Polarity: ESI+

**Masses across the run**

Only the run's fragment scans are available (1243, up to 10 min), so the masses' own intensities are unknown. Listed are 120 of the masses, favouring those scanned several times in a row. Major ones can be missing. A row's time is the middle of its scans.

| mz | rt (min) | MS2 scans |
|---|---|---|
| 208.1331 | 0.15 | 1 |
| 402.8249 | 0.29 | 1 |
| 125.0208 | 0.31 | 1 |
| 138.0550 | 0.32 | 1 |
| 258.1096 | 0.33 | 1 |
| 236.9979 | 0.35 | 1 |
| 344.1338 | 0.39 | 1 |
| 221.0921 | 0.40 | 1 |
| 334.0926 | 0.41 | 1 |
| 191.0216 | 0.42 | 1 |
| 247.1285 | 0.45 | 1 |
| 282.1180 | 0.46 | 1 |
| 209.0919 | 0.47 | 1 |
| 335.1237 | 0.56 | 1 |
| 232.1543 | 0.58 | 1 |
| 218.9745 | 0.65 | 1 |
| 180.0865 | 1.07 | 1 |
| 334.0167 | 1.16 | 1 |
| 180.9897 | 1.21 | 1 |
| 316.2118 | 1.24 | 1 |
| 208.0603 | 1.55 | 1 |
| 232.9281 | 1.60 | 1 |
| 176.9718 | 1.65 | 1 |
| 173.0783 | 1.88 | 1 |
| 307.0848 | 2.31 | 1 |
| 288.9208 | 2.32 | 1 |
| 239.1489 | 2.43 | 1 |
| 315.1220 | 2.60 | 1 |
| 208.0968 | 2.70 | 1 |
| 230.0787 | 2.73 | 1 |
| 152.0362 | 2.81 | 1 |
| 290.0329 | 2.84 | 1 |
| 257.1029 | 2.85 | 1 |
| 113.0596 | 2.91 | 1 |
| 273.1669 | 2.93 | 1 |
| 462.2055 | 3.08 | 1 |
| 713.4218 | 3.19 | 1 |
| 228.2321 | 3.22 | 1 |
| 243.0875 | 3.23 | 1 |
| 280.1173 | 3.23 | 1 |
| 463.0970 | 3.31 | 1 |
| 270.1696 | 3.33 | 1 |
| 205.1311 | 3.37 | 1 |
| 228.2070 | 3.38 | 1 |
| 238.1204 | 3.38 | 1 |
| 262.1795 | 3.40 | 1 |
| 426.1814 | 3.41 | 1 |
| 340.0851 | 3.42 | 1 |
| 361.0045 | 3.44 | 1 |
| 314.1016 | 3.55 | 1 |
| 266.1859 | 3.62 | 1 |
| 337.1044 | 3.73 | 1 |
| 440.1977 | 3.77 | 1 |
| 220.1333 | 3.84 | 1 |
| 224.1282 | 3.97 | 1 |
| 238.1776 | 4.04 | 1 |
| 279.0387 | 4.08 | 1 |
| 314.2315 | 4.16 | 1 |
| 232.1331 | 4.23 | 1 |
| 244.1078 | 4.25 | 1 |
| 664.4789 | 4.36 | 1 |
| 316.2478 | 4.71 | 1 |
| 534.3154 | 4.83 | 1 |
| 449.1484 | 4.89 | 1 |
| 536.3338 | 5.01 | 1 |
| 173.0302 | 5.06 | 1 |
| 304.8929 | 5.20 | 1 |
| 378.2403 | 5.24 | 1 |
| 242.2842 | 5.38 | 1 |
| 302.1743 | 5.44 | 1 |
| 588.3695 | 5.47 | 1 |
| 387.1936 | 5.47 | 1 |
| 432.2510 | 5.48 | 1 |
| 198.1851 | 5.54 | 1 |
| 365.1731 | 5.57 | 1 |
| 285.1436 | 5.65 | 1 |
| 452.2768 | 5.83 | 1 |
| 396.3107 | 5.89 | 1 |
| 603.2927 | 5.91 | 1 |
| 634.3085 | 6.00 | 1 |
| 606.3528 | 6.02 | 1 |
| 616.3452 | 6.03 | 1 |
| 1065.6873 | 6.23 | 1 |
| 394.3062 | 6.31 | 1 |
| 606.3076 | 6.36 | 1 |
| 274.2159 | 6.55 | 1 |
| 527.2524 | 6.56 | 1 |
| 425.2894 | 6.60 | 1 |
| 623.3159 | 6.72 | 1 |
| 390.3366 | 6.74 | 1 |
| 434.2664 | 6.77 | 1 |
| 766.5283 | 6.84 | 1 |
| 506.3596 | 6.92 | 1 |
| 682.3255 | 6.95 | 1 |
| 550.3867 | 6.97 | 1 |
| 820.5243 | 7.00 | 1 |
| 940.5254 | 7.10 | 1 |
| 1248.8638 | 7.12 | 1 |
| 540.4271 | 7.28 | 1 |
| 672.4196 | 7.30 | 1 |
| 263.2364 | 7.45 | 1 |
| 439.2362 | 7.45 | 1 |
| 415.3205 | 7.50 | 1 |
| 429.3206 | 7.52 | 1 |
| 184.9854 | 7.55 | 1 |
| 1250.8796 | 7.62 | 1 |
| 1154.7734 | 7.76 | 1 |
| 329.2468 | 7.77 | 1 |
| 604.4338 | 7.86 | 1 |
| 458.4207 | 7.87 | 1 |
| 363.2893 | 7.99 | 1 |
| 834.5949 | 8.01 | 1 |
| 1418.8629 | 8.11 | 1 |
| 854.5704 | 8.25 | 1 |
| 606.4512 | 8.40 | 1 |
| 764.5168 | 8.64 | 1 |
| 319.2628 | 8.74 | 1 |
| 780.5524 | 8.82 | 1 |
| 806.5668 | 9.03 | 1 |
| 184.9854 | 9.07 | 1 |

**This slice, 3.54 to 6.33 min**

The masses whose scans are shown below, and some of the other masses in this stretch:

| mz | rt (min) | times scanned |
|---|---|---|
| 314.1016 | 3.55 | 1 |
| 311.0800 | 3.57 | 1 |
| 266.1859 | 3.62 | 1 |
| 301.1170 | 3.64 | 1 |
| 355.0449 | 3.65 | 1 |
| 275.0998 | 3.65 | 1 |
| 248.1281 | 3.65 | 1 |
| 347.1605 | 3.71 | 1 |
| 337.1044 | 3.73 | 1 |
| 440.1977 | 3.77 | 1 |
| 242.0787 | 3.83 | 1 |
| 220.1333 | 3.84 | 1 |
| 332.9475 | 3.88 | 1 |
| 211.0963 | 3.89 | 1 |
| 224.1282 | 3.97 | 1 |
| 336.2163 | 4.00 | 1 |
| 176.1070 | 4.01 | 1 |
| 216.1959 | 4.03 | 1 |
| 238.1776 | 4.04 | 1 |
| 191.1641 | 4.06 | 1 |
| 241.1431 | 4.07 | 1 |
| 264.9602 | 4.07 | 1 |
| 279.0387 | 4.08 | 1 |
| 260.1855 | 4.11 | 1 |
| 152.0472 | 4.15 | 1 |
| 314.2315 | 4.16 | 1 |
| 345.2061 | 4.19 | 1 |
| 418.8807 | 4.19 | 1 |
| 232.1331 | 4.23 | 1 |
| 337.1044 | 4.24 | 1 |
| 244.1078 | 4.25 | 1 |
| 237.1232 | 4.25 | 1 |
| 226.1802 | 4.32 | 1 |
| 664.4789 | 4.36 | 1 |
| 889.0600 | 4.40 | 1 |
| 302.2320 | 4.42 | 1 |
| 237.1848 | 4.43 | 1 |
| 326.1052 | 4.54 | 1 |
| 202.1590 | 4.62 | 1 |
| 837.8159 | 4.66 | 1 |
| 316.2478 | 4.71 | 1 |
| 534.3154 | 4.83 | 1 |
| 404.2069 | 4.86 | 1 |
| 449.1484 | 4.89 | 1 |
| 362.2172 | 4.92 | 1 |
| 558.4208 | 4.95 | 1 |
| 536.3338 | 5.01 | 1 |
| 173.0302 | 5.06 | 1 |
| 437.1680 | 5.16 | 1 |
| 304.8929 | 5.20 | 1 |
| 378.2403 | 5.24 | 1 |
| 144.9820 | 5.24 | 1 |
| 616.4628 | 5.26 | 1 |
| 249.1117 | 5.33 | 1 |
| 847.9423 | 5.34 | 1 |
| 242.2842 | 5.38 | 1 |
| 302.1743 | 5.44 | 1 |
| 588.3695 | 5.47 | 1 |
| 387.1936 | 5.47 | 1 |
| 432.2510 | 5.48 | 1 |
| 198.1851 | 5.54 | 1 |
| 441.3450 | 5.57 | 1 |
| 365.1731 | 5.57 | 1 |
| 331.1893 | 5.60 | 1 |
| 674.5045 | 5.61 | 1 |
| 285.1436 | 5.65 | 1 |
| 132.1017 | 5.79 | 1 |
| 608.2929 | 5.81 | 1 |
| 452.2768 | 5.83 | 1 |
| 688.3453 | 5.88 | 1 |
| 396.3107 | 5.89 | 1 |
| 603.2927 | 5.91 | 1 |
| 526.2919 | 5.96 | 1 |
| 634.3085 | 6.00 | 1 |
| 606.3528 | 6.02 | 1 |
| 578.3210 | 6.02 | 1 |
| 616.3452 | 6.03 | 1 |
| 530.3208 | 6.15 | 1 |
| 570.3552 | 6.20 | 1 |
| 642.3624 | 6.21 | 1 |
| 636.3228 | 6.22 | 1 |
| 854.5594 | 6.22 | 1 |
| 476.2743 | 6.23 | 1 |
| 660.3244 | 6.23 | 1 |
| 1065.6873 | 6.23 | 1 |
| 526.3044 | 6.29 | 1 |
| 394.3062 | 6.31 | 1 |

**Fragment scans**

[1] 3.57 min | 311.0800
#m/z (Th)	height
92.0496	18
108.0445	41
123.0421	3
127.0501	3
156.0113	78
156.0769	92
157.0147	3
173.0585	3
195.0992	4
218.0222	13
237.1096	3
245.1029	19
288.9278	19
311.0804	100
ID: [M+H]+ of Sulfadimethoxine (C12H14N4O4S); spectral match. O=S(=O)(Nc1cc(OC)nc(OC)n1)c1ccc(N)cc1 Ambiguous: Sulfadoxine (COc1ncnc(NS(=O)(=O)c2ccc(N)cc2)c1OC) fits too.
Assigned peaks:
- 311.0804 C12H15N4O4S+ precursor
- 245.1029 C12H13N4O2+
- 218.0222 C6H8N3O4S+
- 156.0769 C6H10N3O2+
- 156.0113 C6H6NO2S+
- 127.0501 C5H7N2O2+
- 108.0445 C6H6NO+
- 92.0496 C6H6N+

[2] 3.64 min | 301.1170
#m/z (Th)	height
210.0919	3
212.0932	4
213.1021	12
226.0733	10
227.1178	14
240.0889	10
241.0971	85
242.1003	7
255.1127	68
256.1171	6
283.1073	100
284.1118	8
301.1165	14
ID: Likely formula C16H16N2O4 ([M+H]+, ion C16H17N2O4+).
Assigned peaks:
- 301.1165 C16H17N2O4+ precursor
- 283.1073 C16H15N2O3+
- 255.1127 C15H15N2O2+
- 241.0971 C14H13N2O2+
- 240.0889 C14H12N2O2+•
- 227.1178 C14H15N2O+
- 226.0733 C13H10N2O2+•
- 213.1021 C13H13N2O+
Ranked candidates for C16H16N2O4 [M+H]+:
- C=CC1=C(C)C(=CC2=NC(=O)C(CCC(=O)O)=C2C)NC1=O (0.16)
- not listed (0.84)

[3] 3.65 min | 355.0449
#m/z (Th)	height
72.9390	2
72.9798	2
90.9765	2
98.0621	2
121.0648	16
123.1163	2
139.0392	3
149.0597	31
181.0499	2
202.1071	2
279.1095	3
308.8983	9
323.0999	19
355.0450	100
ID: Elutes with scan 1, and together they fit one molecule, C12H14N4O4S, as [M+H]+ there and [M+2Na-H]+ here. Without that clue: Small ions: 139.0392 C7H7O3+, 123.1163 C9H15+, 121.0648 C8H9O+. No formula scored well. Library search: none.

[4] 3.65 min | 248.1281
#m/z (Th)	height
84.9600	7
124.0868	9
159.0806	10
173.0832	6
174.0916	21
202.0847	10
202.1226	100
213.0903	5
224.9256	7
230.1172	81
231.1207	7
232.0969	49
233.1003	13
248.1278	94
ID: Composition C14H18NO3+; not identified further.
Assigned peaks:
- 248.1278 C14H18NO3+ precursor
- 232.0969 C13H14NO3+
- 230.1172 C14H16NO2+
- 213.0903 C14H13O2+
- 202.1226 C13H16NO+
- 174.0916 C11H12NO+
- 159.0806 C11H11O+

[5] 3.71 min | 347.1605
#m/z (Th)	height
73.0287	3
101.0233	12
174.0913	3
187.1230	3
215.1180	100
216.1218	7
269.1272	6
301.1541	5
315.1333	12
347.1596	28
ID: Likely formula C18H22N2O5 ([M+H]+, ion C18H23N2O5+).
Assigned peaks:
- 347.1596 C18H23N2O5+ precursor
- 315.1333 C17H19N2O4+
- 301.1541 C17H21N2O3+
- 215.1180 C13H15N2O+
- 101.0233 C4H5O3+

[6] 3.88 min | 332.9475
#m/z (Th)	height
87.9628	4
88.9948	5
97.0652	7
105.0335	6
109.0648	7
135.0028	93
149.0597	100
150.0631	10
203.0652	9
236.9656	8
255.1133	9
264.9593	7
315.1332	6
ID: Small ions: 109.0648 C7H9O+, 97.0652 C6H9O+. No formula scored well. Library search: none.

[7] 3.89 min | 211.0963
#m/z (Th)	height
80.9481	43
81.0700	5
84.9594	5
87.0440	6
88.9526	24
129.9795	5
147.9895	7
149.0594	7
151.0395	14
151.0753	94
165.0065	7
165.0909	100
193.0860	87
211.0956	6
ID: Likely formula C11H14O4 ([M+H]+, ion C11H15O4+). Class: Phenylpropanoic acids.
Assigned peaks:
- 211.0956 C11H15O4+ precursor
- 193.0860 C11H13O3+
- 165.0909 C10H13O2+
- 151.0753 C9H11O2+
- 151.0395 C8H7O3+
- 149.0594 C9H9O2+
- 87.0440 C4H7O2+
- 81.0700 C6H9+

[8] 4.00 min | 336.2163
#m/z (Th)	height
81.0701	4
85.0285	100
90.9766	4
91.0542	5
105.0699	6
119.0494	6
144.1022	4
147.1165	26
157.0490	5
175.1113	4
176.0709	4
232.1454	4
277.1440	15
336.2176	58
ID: Composition C19H30NO4+; not identified further.
Assigned peaks:
- 336.2176 C19H30NO4+ precursor
- 277.1440 C16H21O4+
- 176.0709 C10H10NO2+
- 175.1113 C12H15O+
- 157.0490 C7H9O4+
- 147.1165 C11H15+
- 119.0494 C8H7O+
- 105.0699 C8H9+
- 91.0542 C7H7+
- 85.0285 C4H5O2+

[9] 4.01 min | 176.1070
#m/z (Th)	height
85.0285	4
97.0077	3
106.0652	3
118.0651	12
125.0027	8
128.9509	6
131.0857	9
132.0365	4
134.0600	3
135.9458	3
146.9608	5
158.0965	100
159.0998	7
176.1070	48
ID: Composition C11H14NO+; not identified further.
Assigned peaks:
- 176.1070 C11H14NO+ precursor
- 158.0965 C11H12N+
- 131.0857 C10H11+
- 118.0651 C8H8N+

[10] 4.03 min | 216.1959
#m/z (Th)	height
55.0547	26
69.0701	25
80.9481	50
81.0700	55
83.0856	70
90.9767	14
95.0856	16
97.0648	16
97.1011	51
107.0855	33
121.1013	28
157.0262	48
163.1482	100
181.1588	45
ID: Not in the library, but it fragments like 12-Hydroxy lauric acid (O=C(O)CCCCCCCCCCCO) offset by -0.9840 = +HN -O. That gives C12H25NO2 ([M+H]+). Reads as O replaced by NH (such as acid to amide). Treat the relationship as a lead only.
Assigned peaks:
- 181.1588 C12H21O+
- 163.1482 C12H19+
- 121.1013 C9H13+
- 107.0855 C8H11+
- 97.1011 C7H13+
- 97.0648 C6H9O+
- 95.0856 C7H11+
- 83.0856 C6H11+
- 81.0700 C6H9+
- 69.0701 C5H9+
- 55.0547 C4H7+

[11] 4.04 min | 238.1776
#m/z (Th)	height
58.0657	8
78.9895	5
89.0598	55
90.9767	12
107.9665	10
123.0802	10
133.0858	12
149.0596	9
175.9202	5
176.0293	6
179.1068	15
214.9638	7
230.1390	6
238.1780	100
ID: Appears at about the same time as scan 10, and the two masses fit one molecule, C12H25NO2, as [M+H]+ there and [M+Na]+ here. So this ion is probably C12H25NNaO2+.
Assigned peaks:
- 238.1780 C12H25NNaO2+ precursor
- 123.0802 C8H11O+
- 58.0657 C3H8N+

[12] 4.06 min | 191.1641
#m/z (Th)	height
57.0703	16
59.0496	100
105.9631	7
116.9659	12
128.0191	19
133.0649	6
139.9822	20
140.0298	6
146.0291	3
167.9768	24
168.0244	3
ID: Likely formula C10H22O3 ([M+H]+, ion C10H23O3+). Class: Organooxygen compounds.
Assigned peaks:
- 59.0496 C3H7O+
- 57.0703 C4H9+
Ranked candidates for C10H22O3 [M+H]+:
- 1-(1-butoxypropan-2-yloxy)propan-2-ol, CCCCOCC(C)OCC(C)O (0.21)
- 3-(3-butoxypropoxy)propan-1-ol, CCCCOCCCOCCCO (in silico) (0.05)
- 2-(2-butoxypropoxy)propan-1-ol, CCCCOC(C)COC(C)CO (0.04)
- not listed (0.70)

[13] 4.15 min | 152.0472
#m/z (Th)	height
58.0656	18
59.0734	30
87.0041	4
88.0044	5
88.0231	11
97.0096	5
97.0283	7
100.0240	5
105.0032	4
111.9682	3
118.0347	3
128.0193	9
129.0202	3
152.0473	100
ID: Composition C6H11KNO+; not identified further. Another ion of the same compound would help confirm this.
Assigned peaks:
- 152.0473 C6H11KNO+ precursor
- 58.0656 C3H8N+

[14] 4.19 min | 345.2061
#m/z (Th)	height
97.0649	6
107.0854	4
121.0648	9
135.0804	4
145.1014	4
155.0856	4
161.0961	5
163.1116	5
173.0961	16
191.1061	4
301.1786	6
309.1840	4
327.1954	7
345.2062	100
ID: Likely formula C21H28O4 ([M+H]+, ion C21H29O4+). Class: Steroids and steroid derivatives.
Assigned peaks:
- 345.2062 C21H29O4+ precursor
- 327.1954 C21H27O3+
- 309.1840 C21H25O2+
- 301.1786 C19H25O3+
- 191.1061 C12H15O2+
- 173.0961 C12H13O+
- 163.1116 C11H15O+
- 161.0961 C11H13O+
- 155.0856 C12H11+
- 145.1014 C11H13+
- 135.0804 C9H11O+
- 121.0648 C8H9O+
- 107.0854 C8H11+
- 97.0649 C6H9O+
Ranked candidates for C21H28O4 [M+H]+:
- 21-hydroxypregn-4-ene-3,11,20-trione, CC12CCC(=O)C=C1CCC1C2C(=O)CC2(C)C(C(=O)CO)CCC12 (0.44)
- CC12CC3OC34C(CCC3=CC(=O)CCC34C)C1CCC2C(=O)CO (0.13)
- CC(=O)C1CC(O)C2C3CCC4=CC(=O)CCC4(C)C3C(=O)CC12C (0.05)
- CC12CCC(=O)C=C1CC(O)C1C2=CCC2(C)C(C(=O)CO)CCC12 (0.04)
- CC12C(=CC(=O)CC1O)CCC1C2=CCC2(C)C(C(=O)CO)CCC12 (0.04)
- not listed (0.30)

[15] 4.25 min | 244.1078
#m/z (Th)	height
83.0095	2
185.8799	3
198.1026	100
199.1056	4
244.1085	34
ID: Likely formula C13H13N3O2 ([M+H]+, ion C13H14N3O2+).
Assigned peaks:
- 244.1085 C13H14N3O2+ precursor
- 198.1026 C12H12N3+

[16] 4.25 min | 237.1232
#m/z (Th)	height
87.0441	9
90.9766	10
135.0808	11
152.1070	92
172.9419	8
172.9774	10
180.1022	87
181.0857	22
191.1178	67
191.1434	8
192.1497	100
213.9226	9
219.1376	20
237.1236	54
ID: Likely formula C12H16N2O3 ([M+H]+, ion C12H17N2O3+).
Assigned peaks:
- 237.1236 C12H17N2O3+ precursor
- 191.1178 C11H15N2O+
- 181.0857 C10H13O3+
- 180.1022 C10H14NO2+
- 152.1070 C9H14NO+
- 135.0808 C9H11O+
- 87.0441 C4H7O2+
Ranked candidates for C12H16N2O3 [M+H]+:
- CCCCc1ccc(C(=O)NCC(=O)O)nc1 (in silico) (0.22)
- not listed (0.78)

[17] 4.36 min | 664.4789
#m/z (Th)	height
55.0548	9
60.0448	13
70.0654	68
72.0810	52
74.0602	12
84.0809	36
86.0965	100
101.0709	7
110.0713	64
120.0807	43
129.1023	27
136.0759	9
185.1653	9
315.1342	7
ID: Small ions: 136.0759 C8H10NO+, 129.1023 C6H13N2O+, 120.0807 C8H10N+, 110.0713 C5H8N3+, 101.0709 C4H9N2O+, 86.0965 C5H12N+, 84.0809 C5H10N+, 74.0602 C3H8NO+, 72.0810 C4H10N+, 70.0654 C4H8N+, 60.0448 C2H6NO+, 55.0548 C4H7+. Often a marker: 120.0807 (phenylalanine immonium), 110.0713 (histidine immonium), 86.0965 (leucine or isoleucine immonium); isomers are possible. No formula scored well. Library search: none.

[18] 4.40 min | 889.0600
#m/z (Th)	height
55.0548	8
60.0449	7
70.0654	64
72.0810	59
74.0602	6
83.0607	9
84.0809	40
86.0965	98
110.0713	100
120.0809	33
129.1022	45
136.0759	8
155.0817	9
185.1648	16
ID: Small ions: 155.0817 C7H11N2O2+, 136.0759 C8H10NO+, 129.1022 C6H13N2O+, 120.0809 C8H10N+, 110.0713 C5H8N3+, 86.0965 C5H12N+, 84.0809 C5H10N+, 83.0607 C4H7N2+, 74.0602 C3H8NO+, 72.0810 C4H10N+, 70.0654 C4H8N+, 60.0449 C2H6NO+, 55.0548 C4H7+. Often a marker: 120.0809 (phenylalanine immonium), 110.0713 (histidine immonium), 86.0965 (leucine or isoleucine immonium); isomers are possible. No formula scored well. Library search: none.

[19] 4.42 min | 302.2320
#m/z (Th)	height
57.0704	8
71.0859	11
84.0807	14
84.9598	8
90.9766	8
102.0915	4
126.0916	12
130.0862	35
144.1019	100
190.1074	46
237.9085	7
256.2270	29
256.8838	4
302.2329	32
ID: Likely formula C16H31NO4 ([M+H]+, ion C16H32NO4+). Class: Carboxylic acids and derivatives.
Assigned peaks:
- 302.2329 C16H32NO4+ precursor
- 256.2270 C15H30NO2+
- 190.1074 C8H16NO4+
- 144.1019 C7H14NO2+
- 130.0862 C6H12NO2+
- 126.0916 C7H12NO+
- 84.0807 C5H10N+
- 71.0859 C5H11+
- 57.0704 C4H9+

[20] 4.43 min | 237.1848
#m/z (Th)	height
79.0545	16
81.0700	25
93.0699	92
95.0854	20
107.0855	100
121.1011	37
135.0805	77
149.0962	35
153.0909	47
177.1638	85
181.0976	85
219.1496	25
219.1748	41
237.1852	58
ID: Composition C15H25O2+; not identified further.
Assigned peaks:
- 237.1852 C15H25O2+ precursor
- 219.1748 C15H23O+
- 177.1638 C13H21+
- 153.0909 C9H13O2+
- 149.0962 C10H13O+
- 135.0805 C9H11O+
- 121.1011 C9H13+
- 107.0855 C8H11+
- 95.0854 C7H11+
- 93.0699 C7H9+
- 81.0700 C6H9+
- 79.0545 C6H7+

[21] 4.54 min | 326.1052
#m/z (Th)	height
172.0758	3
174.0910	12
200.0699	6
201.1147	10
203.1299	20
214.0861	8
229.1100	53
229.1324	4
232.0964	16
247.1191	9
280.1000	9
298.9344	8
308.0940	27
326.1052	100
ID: Likely formula C15H19NO5S ([M+H]+, ion C15H20NO5S+).
Assigned peaks:
- 326.1052 C15H20NO5S+ precursor
- 308.0940 C15H18NO4S+
- 280.1000 C14H18NO3S+
- 232.0964 C13H14NO3+
- 229.1100 C14H15NO2+•
- 214.0861 C13H12NO2+
- 203.1299 C13H17NO+•
- 201.1147 C13H15NO+•
- 200.0699 C12H10NO2+
- 174.0910 C11H12NO+
- 172.0758 C11H10NO+

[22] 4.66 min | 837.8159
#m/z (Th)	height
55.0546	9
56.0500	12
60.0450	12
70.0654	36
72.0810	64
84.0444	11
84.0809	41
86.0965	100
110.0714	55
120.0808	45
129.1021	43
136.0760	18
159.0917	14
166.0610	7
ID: Small ions: 159.0917 C10H11N2+, 136.0760 C8H10NO+, 129.1021 C6H13N2O+, 120.0808 C8H10N+, 110.0714 C5H8N3+, 86.0965 C5H12N+, 84.0809 C5H10N+, 84.0444 C4H6NO+, 72.0810 C4H10N+, 70.0654 C4H8N+, 60.0450 C2H6NO+, 56.0500 C3H6N+, 55.0546 C4H7+. Often a marker: 136.0760 (tyrosine immonium), 120.0808 (phenylalanine immonium), 110.0714 (histidine immonium); isomers are possible. No formula scored well. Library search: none.

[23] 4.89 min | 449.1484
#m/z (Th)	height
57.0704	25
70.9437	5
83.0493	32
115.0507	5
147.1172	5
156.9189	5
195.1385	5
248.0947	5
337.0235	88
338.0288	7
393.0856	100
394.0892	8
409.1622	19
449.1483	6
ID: [M+H]+ of C19H30O8P2; best candidate, uncertain: CC(C)(C)c1ccc(OP2(=O)OCC3(COP(=O)(O)OC3)CO2)c(C(C)(C)C)c1.
Assigned peaks:
- 449.1483 C19H31O8P2+ precursor
- 393.0856 C15H23O8P2+
- 337.0235 C11H15O8P2+
- 195.1385 C12H19O2+
- 147.1172 C11H15+
- 83.0493 C5H7O+
- 57.0704 C4H9+
Ranked candidates for C19H30O8P2 [M+H]+:
- CC(C)(C)c1ccc(OP2(=O)OCC3(COP(=O)(O)OC3)CO2)c(C(C)(C)C)c1 (0.52)
- not listed (0.48)

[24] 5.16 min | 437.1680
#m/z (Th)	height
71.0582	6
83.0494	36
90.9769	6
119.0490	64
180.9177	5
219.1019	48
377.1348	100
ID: Small ions: 83.0494 C5H7O+. Candidate ion formulas, none certain: C22H26N2NaO6+, score 0.29. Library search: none.

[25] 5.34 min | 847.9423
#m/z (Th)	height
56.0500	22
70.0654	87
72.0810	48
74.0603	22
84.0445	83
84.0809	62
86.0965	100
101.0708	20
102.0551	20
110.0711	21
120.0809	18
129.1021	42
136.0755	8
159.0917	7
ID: Small ions: 159.0917 C10H11N2+, 136.0755 C8H10NO+, 129.1021 C6H13N2O+, 120.0809 C8H10N+, 110.0711 C5H8N3+, 102.0551 C4H8NO2+, 101.0708 C4H9N2O+, 86.0965 C5H12N+, 84.0809 C5H10N+, 84.0445 C4H6NO+, 74.0603 C3H8NO+, 72.0810 C4H10N+, 70.0654 C4H8N+, 56.0500 C3H6N+. Often a marker: 120.0809 (phenylalanine immonium), 110.0711 (histidine immonium), 86.0965 (leucine or isoleucine immonium); isomers are possible. No formula scored well. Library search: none.

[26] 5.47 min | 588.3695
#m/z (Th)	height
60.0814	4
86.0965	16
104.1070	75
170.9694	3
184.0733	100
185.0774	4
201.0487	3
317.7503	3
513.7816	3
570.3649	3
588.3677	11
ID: Small ions: 104.1070 C5H14NO+, 86.0965 C5H12N+. Often a marker: 104.1070 (choline); isomers are possible. No formula scored well. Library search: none.

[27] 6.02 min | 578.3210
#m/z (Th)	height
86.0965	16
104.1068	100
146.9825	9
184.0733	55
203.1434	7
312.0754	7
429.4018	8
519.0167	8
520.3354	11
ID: A weak lead: LPC 21:5, C29H50NO7P, [M+Na]+. Another ion of the same compound would help confirm this.
Assigned peaks:
- 203.1434 C14H19O+
- 146.9825 C2H5NaO4P+
- 104.1068 C5H14NO+
- 86.0965 C5H12N+

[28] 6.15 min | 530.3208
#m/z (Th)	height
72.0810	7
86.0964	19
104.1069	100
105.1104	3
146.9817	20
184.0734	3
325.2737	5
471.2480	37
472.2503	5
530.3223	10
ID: A weak lead: LPC 17:1, C25H50NO7P, [M+Na]+.
Assigned peaks:
- 530.3223 C25H50NNaO7P+ precursor
- 471.2480 C22H41NaO7P+
- 325.2737 C20H37O3+
- 146.9817 C2H5NaO4P+
- 104.1069 C5H14NO+
- 86.0964 C5H12N+
- 72.0810 C4H10N+

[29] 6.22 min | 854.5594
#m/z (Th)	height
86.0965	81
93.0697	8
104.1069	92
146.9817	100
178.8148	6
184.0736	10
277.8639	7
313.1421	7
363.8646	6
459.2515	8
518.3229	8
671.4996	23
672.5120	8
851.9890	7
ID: Small ions: 104.1069 C5H14NO+, 93.0697 C7H9+, 86.0965 C5H12N+. Often a marker: 104.1069 (choline); isomers are possible. No formula scored well. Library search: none.

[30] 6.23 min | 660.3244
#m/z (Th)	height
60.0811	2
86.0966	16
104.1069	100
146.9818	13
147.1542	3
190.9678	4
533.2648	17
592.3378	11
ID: Small ions: 104.1069 C5H14NO+, 86.0966 C5H12N+. Often a marker: 104.1069 (choline), 86.0966 (leucine or isoleucine immonium); isomers are possible. No formula scored well. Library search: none.

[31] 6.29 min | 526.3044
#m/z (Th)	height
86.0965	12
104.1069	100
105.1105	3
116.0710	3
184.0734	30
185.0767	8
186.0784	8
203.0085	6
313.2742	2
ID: A weak lead: LPS 18:1, C24H46NO9P, [M+H]+. What was isolated is the M+2 isotope of that ion.

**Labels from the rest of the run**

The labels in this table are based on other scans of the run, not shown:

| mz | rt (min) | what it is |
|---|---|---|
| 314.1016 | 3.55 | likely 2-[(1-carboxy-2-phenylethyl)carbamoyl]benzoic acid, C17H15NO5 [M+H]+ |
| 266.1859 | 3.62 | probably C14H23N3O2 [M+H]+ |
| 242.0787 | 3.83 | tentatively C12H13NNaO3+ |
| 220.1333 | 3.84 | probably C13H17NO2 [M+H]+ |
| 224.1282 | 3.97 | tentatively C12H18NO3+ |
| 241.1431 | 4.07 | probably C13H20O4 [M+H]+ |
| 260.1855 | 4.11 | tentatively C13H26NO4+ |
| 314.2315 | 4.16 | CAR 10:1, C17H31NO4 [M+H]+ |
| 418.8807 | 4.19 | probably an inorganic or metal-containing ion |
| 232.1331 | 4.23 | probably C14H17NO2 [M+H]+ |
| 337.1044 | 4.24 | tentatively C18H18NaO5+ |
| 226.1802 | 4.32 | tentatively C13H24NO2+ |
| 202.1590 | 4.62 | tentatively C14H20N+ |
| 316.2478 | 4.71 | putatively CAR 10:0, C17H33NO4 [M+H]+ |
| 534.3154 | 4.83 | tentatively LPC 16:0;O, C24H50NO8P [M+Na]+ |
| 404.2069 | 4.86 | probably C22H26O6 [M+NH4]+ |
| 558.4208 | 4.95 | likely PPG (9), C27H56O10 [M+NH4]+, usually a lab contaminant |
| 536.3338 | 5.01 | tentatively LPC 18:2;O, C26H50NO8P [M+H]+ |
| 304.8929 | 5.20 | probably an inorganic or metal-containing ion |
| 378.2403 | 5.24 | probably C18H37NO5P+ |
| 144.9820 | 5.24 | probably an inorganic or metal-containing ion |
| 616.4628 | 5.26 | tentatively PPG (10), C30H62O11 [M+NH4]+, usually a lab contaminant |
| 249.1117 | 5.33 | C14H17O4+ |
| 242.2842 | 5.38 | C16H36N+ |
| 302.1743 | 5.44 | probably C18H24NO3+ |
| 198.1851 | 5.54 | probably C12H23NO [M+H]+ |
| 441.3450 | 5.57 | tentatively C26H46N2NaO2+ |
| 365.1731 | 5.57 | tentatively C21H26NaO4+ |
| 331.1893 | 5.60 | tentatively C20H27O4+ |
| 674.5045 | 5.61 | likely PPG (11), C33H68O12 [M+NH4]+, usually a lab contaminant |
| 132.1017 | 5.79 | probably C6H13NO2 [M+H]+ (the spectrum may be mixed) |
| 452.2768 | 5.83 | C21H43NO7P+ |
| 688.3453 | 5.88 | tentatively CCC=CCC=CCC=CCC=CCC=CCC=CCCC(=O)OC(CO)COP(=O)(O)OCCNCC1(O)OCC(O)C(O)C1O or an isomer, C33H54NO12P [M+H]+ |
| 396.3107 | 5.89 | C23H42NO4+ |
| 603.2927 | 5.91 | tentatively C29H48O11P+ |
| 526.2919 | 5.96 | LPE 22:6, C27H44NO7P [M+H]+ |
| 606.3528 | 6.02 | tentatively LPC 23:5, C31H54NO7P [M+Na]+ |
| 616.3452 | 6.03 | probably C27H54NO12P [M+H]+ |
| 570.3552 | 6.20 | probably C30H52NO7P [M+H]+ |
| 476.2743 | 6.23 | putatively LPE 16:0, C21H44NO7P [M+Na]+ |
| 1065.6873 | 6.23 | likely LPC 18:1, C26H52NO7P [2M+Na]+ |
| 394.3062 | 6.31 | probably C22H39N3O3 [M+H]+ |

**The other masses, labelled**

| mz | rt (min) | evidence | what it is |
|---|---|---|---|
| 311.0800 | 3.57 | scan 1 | putatively Sulfadimethoxine or an isomer, C12H14N4O4S [M+H]+, often an added standard |
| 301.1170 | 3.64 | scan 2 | probably C16H16N2O4 [M+H]+ |
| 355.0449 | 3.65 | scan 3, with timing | probably [M+2Na-H]+ of the molecule that gives 311.0800 (putatively Sulfadimethoxine or an isomer), often an added standard |
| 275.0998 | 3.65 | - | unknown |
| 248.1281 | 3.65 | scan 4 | C14H18NO3+ |
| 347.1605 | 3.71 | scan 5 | probably C18H22N2O5 [M+H]+ |
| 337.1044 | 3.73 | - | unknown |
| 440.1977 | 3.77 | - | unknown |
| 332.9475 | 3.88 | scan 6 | unknown |
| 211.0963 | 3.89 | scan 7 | probably C11H14O4 [M+H]+ |
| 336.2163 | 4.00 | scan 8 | C19H30NO4+ |
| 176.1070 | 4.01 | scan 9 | C11H14NO+ |
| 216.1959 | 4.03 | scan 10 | probably C12H25NO2 [M+H]+ |
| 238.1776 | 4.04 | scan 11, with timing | probably [M+Na]+ of the molecule that gives 216.1959 (C12H25NO2) |
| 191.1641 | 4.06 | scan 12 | probably C10H22O3 [M+H]+ |
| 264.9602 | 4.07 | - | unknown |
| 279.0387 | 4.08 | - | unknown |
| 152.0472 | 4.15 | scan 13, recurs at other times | probably C6H11KNO+ (perhaps background, or a peak's tail) |
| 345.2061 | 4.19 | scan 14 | probably C21H28O4 [M+H]+ |
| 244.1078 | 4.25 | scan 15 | probably C13H13N3O2 [M+H]+ |
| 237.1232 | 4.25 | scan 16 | probably C12H16N2O3 [M+H]+ |
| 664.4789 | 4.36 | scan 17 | unknown |
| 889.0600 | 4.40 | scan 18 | unknown |
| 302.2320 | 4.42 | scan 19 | probably C16H31NO4 [M+H]+ |
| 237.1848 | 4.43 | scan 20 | C15H25O2+ |
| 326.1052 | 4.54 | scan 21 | probably C15H19NO5S [M+H]+ |
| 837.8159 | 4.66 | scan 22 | unknown |
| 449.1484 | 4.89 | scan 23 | tentatively CC(C)(C)c1ccc(OP2(=O)OCC3(COP(=O)(O)OC3)CO2)c(C(C)(C)C)c1, C19H30O8P2 [M+H]+, usually a lab contaminant |
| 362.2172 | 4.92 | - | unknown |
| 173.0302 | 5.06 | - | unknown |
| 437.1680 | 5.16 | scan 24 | unknown |
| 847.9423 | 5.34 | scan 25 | unknown |
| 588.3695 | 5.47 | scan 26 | unknown |
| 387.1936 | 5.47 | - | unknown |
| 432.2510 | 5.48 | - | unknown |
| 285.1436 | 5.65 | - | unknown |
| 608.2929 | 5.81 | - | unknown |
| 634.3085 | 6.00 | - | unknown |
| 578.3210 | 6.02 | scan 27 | tentatively LPC 21:5, C29H50NO7P [M+Na]+ |
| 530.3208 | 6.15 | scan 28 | tentatively LPC 17:1, C25H50NO7P [M+Na]+, often an added standard |
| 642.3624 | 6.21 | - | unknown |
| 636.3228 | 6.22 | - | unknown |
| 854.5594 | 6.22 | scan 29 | unknown |
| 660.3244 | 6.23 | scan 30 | unknown |
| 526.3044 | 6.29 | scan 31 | perhaps an isotope peak of C24H47NO9P+ |

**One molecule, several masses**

- At 3.57 min, 2 masses probably come from one molecule, putatively Sulfadimethoxine or an isomer (C12H14N4O4S), often an added standard: 311.0800 [M+H]+ and 355.0449 [M+2Na-H]+.
- At 4.03 min, 2 masses probably come from one molecule, C12H25NO2: 216.1959 [M+H]+ and 238.1776 [M+Na]+.